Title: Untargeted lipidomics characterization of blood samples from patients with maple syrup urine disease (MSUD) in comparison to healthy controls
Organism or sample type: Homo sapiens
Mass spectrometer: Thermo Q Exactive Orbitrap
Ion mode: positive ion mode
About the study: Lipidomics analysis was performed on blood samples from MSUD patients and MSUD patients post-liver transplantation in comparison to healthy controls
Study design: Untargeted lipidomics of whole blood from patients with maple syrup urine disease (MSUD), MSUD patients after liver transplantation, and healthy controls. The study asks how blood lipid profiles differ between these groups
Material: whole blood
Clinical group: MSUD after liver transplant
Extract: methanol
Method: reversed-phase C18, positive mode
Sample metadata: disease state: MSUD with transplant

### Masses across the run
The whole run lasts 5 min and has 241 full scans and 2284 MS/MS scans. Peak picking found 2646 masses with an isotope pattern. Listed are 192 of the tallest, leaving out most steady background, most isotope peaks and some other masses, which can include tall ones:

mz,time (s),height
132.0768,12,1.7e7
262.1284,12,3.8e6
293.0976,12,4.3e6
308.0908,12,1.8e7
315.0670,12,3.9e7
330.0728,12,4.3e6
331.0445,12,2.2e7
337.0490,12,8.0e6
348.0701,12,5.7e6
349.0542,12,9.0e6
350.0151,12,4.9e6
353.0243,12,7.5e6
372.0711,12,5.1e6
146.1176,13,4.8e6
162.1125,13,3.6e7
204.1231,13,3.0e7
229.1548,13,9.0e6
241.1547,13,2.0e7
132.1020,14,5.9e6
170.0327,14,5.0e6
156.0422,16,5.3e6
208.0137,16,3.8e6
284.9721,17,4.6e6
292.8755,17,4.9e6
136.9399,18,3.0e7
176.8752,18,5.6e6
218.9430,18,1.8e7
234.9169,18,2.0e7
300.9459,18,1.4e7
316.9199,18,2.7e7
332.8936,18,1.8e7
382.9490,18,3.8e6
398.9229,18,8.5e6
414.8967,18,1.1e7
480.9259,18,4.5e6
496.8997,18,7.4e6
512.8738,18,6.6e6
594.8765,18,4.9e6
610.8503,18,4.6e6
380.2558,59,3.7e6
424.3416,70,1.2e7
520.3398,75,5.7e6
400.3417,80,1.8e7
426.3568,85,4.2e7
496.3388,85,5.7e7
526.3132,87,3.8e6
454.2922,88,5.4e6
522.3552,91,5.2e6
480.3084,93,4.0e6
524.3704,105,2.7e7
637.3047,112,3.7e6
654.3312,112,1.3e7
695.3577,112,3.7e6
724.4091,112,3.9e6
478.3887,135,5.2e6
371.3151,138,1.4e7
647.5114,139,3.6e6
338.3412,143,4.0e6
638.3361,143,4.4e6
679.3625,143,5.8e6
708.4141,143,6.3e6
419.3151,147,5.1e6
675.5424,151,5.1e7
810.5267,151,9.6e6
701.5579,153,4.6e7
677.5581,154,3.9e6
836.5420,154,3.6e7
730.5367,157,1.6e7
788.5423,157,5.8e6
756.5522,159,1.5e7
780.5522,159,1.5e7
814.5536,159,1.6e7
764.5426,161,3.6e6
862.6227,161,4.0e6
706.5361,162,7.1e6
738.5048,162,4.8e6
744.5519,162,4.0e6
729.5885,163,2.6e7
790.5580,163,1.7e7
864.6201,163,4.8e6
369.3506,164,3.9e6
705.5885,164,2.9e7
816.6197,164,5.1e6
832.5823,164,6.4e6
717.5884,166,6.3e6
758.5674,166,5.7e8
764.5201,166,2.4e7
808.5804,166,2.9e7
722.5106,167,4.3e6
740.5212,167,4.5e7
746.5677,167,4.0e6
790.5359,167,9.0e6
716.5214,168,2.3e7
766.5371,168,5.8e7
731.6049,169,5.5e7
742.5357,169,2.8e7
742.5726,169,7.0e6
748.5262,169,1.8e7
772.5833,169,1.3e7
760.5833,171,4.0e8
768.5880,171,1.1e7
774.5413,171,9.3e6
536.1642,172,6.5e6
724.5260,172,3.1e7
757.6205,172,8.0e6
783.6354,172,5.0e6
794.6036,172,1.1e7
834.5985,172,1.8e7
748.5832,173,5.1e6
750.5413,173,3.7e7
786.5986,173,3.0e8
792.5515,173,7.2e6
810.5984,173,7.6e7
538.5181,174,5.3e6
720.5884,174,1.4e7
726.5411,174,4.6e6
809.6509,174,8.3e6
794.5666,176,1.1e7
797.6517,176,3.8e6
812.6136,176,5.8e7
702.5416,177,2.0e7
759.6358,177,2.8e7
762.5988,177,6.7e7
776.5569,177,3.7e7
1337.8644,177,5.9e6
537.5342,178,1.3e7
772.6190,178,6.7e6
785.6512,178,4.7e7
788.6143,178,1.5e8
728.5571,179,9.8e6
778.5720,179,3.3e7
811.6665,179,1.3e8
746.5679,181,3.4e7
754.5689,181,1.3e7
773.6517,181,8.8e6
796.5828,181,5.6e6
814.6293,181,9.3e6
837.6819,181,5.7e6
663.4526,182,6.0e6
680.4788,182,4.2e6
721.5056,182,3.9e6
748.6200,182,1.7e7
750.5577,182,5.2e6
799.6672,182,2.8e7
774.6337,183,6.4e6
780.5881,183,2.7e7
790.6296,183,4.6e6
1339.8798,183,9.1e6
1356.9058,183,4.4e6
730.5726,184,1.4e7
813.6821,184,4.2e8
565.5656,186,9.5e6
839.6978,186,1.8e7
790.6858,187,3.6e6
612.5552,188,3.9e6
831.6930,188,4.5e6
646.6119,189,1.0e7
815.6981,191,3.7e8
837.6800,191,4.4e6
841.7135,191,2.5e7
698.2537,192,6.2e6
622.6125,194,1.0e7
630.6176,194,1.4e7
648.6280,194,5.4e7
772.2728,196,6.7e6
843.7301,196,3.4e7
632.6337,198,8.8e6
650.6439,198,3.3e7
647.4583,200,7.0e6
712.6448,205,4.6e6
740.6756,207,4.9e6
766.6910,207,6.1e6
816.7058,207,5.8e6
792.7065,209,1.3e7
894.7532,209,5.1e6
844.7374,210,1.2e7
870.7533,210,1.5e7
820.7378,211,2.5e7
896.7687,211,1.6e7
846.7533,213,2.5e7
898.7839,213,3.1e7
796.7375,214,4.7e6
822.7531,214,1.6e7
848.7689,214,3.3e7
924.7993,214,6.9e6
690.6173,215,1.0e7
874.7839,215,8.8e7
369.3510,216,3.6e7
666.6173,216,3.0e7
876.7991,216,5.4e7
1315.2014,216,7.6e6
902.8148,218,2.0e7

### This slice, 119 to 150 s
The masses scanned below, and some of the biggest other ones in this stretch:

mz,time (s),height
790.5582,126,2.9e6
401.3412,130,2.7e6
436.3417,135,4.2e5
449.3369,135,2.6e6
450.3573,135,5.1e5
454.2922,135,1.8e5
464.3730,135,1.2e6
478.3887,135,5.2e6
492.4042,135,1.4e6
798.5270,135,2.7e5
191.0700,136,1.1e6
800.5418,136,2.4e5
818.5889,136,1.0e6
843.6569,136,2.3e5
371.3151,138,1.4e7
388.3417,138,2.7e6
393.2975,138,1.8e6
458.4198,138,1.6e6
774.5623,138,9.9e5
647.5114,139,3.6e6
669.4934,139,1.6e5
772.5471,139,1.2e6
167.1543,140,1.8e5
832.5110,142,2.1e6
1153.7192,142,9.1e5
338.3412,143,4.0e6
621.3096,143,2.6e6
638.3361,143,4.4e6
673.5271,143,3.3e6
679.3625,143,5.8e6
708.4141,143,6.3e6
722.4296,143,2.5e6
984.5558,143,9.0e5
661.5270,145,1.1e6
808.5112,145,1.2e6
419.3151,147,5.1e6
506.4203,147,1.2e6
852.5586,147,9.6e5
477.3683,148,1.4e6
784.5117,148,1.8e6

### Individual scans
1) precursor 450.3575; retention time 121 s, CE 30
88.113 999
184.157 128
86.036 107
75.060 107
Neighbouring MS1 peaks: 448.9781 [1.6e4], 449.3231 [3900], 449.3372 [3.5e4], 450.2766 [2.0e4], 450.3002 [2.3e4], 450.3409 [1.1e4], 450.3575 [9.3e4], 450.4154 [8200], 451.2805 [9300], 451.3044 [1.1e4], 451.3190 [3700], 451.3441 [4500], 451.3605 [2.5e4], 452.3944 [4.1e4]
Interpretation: Best ion formula, uncertain: C27H48NO4+. This scan alone may not settle the call.
Fragment ions: 88.113: C5H14N+

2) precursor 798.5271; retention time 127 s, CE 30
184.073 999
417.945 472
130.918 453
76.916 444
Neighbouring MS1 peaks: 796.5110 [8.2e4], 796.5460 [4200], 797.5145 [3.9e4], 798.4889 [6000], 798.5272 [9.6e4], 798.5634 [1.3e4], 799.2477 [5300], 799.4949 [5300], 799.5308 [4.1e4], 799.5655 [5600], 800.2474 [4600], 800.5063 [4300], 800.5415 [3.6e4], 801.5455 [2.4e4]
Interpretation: [M+H-H2O]+ of C43H78NO11P; a weak lead is CCCCCCCCCCCCCCC(=O)OC(COC(=O)CCCC=CCC1C(O)CC(=O)C1C=CC(O)CCCCC)COP(=O)([O-])OCC[N+](C)(C)C or something close to it. Some main peaks are unassigned, so the spectrum may be mixed.

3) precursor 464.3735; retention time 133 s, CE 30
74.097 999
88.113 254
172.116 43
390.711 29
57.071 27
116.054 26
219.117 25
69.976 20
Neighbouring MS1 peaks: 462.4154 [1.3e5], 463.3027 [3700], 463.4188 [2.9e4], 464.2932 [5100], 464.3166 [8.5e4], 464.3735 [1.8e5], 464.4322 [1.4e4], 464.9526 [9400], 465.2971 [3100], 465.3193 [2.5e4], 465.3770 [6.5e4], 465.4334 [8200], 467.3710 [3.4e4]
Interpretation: Composition C28H50NO4+; not identified further.
Fragment ions: 74.097: C4H12N+ | 88.113: C5H14N+

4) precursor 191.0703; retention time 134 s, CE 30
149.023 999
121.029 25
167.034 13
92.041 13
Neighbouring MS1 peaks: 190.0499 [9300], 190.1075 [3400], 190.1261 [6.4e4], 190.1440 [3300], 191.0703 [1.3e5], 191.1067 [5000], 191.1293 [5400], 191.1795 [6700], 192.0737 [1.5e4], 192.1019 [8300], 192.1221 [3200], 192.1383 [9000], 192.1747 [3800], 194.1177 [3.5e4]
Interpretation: Composition C11H11O3+; not identified further.
Ranked candidates for C11H12O4 [M+H-H2O]+: 2-propoxycarbonylbenzoic acid, CCCOC(=O)c1ccccc1C(=O)O: 40% | none of these: 60%
Fragment ions: 149.023: C8H5O3+ (C3H6 lost)

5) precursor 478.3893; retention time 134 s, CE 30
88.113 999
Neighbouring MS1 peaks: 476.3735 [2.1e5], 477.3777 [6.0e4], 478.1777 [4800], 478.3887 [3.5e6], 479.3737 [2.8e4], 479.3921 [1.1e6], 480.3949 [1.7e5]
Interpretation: Composition C29H52NO4+; not identified further. This scan alone may not settle the call.
Fragment ions: 88.113: C5H14N+

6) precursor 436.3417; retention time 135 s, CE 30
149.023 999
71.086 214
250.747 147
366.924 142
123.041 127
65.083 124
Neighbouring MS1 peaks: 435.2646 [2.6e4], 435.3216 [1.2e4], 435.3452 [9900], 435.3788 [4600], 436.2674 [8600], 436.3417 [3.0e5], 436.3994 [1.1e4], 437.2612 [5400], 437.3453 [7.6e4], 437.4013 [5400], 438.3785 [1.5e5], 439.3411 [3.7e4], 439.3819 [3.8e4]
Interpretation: Best ion formula, uncertain: C26H46NO4+. Likely class: Benzene and substituted derivatives.
Ranked candidates for C26H42O4 [M+NH4]+: Dinonyl phthalate, CCCCCCCCCOC(=O)c1ccccc1C(=O)OCCCCCCCCC: 16% | Octyl decyl phthalate, CCCCCCCCCCOC(=O)c1ccccc1C(=O)OCCCCCCCC: 5% | 2-(5-ethylhexadecan-6-yloxycarbonyl)benzoic acid, CCCCCCCCCCC(OC(=O)c1ccccc1C(=O)O)C(CC)CCCC: 5% | 2-octadecoxycarbonylbenzoic acid, CCCCCCCCCCCCCCCCCCOC(=O)c1ccccc1C(=O)O: 4% | 2-(6-ethylhexadecan-7-yloxycarbonyl)benzoic acid, CCCCCCCCCC(OC(=O)c1ccccc1C(=O)O)C(CC)CCCCC: 4% | none of these: 66%
Fragment ions: 71.086: C5H11+ | 149.023: C8H5O3+

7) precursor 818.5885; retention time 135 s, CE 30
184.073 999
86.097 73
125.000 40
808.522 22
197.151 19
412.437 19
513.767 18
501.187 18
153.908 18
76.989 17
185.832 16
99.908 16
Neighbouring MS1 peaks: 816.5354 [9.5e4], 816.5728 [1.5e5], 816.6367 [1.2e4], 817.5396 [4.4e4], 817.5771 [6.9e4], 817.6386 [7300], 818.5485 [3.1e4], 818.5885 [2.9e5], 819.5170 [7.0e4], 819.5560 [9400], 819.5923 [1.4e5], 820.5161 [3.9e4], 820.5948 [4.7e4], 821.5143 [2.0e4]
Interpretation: A weak lead: PC 36:2;O2, C44H84NO10P, [M+H]+.
Fragment ions: 86.097: C5H12N+ | 184.073: C5H15NO4P+

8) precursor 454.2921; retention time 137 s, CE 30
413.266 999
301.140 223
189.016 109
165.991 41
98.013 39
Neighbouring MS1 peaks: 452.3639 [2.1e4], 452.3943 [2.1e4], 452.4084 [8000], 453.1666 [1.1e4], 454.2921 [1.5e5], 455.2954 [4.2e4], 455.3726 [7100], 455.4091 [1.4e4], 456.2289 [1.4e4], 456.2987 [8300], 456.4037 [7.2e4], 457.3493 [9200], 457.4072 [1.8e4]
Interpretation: Best ion formula, uncertain: C26H41NNaO4+. Another ion of the same compound would help confirm this.
Fragment ions: 189.016: C8H6NaO4+ | 413.266: C24H38NaO4+ (C2H3N lost)

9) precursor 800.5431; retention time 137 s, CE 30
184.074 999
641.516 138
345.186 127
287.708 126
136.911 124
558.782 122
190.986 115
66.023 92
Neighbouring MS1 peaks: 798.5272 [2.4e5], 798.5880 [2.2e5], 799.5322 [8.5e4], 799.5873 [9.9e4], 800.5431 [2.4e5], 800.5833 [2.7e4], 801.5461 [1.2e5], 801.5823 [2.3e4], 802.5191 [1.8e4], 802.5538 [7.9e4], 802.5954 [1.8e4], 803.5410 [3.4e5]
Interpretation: Best ion formula, uncertain: C43H79NO10P+.
Fragment ions: 184.074: C5H15NO4P+ | 345.186: C24H25O2+

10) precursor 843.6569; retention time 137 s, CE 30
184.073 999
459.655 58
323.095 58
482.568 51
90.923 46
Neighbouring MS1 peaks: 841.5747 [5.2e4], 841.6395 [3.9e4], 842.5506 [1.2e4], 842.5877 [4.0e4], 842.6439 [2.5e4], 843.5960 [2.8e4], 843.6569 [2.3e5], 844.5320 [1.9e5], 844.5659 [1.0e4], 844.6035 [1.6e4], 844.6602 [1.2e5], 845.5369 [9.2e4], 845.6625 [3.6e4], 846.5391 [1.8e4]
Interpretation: Best ion formula, uncertain: C47H92N2O8P+.
Fragment ions: 184.073: C5H15NO4P+

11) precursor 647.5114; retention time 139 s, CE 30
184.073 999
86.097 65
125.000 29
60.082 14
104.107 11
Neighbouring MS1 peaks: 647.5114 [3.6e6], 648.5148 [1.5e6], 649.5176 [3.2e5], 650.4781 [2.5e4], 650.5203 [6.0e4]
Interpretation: Lipid: SM 30:1;O2 (C35H71N2O6P, [M+H]+).
Fragment ions: 86.097: C5H12N+ | 184.073: C5H15NO4P+

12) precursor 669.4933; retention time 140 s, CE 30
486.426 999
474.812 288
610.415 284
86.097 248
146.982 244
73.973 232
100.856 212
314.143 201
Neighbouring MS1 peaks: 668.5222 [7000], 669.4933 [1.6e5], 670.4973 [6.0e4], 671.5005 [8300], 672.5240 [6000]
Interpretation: Comes out with scan 11, and the two masses fit one molecule, C35H71N2O6P, as [M+H]+ there and [M+Na]+ here. The ion is then C35H71N2NaO6P+.
Fragment ions: 86.097: C5H12N+ | 146.982: C2H5NaO4P+

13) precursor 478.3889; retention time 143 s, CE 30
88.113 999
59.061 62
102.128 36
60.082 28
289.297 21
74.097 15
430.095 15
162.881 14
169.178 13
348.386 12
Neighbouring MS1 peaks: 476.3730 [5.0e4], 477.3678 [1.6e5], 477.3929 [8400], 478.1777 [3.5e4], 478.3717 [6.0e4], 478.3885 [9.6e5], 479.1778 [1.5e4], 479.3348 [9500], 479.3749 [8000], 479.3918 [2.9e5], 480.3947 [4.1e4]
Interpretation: Composition C29H52NO4+; not identified further.
Fragment ions: 88.113: C5H14N+

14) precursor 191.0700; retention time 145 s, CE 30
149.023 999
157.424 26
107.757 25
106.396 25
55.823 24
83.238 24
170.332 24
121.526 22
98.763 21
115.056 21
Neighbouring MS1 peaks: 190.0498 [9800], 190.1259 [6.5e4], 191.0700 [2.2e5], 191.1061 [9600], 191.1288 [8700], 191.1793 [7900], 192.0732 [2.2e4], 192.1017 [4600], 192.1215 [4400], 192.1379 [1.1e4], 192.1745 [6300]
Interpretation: Composition C11H11O3+; not identified further. This scan alone may not settle the call.
Ranked candidates for C11H12O4 [M+H-H2O]+: 2-propoxycarbonylbenzoic acid, CCCOC(=O)c1ccccc1C(=O)O: 36% | none of these: 64%
Fragment ions: 149.023: C8H5O3+ (C3H6 lost)

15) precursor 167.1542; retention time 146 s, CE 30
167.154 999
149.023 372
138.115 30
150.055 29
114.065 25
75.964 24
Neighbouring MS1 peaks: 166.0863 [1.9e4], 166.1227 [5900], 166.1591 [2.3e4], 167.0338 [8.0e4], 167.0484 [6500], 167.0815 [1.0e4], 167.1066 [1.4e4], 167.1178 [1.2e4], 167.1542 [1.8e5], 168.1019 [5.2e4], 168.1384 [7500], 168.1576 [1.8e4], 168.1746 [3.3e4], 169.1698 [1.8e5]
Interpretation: Best ion formula, uncertain: C10H19N2+.

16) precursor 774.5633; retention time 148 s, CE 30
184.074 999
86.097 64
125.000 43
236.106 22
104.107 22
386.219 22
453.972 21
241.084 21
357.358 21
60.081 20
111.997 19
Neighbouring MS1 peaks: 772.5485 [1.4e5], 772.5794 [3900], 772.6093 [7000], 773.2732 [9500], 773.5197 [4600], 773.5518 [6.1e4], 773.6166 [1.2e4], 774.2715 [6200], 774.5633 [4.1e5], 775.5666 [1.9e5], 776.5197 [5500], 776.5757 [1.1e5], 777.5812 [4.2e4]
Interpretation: Composition C42H81NO9P+; not identified further. Likely class: Glycerophospholipids.
Fragment ions: 86.097: C5H12N+ | 125.000: C2H6O4P+ | 184.074: C5H15NO4P+

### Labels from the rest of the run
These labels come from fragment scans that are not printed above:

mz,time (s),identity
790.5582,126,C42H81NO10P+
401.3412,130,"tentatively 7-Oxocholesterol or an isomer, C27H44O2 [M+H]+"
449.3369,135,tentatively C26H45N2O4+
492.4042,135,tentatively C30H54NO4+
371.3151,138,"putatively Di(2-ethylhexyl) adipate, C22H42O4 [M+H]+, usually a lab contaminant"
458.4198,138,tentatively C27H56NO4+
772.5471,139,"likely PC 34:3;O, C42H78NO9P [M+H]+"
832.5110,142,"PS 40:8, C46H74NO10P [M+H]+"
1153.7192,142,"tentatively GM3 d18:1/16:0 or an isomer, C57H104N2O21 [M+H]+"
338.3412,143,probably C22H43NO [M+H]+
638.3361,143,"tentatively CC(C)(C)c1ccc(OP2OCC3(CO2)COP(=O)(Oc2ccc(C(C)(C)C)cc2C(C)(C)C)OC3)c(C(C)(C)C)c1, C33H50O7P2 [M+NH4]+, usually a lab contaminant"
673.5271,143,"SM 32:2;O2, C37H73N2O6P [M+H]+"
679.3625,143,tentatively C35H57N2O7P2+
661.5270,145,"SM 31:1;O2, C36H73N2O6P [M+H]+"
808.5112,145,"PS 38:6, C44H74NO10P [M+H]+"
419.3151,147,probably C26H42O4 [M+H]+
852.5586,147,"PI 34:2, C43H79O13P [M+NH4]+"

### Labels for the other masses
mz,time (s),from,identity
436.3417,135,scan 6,tentatively C26H46NO4+
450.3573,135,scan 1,tentatively C27H48NO4+
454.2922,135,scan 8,tentatively C26H41NNaO4+
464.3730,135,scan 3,C28H50NO4+
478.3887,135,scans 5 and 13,probably C29H52NO4+
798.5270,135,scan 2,"tentatively CCCCCCCCCCCCCCC(=O)OC(COC(=O)CCCC=CCC1C(O)CC(=O)C1C=CC(O)CCCCC)COP(=O)([O-])OCC[N+](C)(C)C or an isomer, C43H78NO11P [M+H-H2O]+ (the spectrum may be mixed)"
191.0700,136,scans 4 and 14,C11H11O3+
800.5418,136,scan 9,tentatively C43H79NO10P+
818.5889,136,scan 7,"tentatively PC 36:2;O2, C44H84NO10P [M+H]+"
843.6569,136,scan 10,tentatively C47H92N2O8P+
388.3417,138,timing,"probably [M+NH4]+ of the molecule that gives 371.3151 (putatively Di(2-ethylhexyl) adipate), usually a lab contaminant"
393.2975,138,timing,"probably [M+Na]+ of the molecule that gives 371.3151 (putatively Di(2-ethylhexyl) adipate), usually a lab contaminant"
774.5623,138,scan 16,C42H81NO9P+
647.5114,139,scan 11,"SM 30:1;O2, C35H71N2O6P [M+H]+"
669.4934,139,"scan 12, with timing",probably [M+Na]+ of the molecule that gives 647.5114 (SM 30:1;O2)
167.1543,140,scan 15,tentatively C10H19N2+
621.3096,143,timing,"probably [M+H]+ of the molecule that gives 638.3361 (C33H50O7P2), usually a lab contaminant"
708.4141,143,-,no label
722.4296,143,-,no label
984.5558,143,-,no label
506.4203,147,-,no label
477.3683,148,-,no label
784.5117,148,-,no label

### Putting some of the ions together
- At 138 s, 3 masses probably come from one molecule, putatively Di(2-ethylhexyl) adipate (C22H42O4), usually a lab contaminant: 371.3151 [M+H]+, 393.2975 [M+Na]+ and 388.3417 [M+NH4]+.
- At 139 s, 2 masses probably come from one molecule, SM 30:1;O2 (C35H71N2O6P): 647.5114 [M+H]+ and 669.4934 [M+Na]+.
- At 143 s, 2 masses probably come from one molecule, tentatively CC(C)(C)c1ccc(OP2OCC3(CO2)COP(=O)(Oc2ccc(C(C)(C)C)cc2C(C)(C)C)OC3)c(C(C)(C)C)c1 (C33H50O7P2), usually a lab contaminant: 638.3361 [M+NH4]+ and 621.3096 [M+H]+.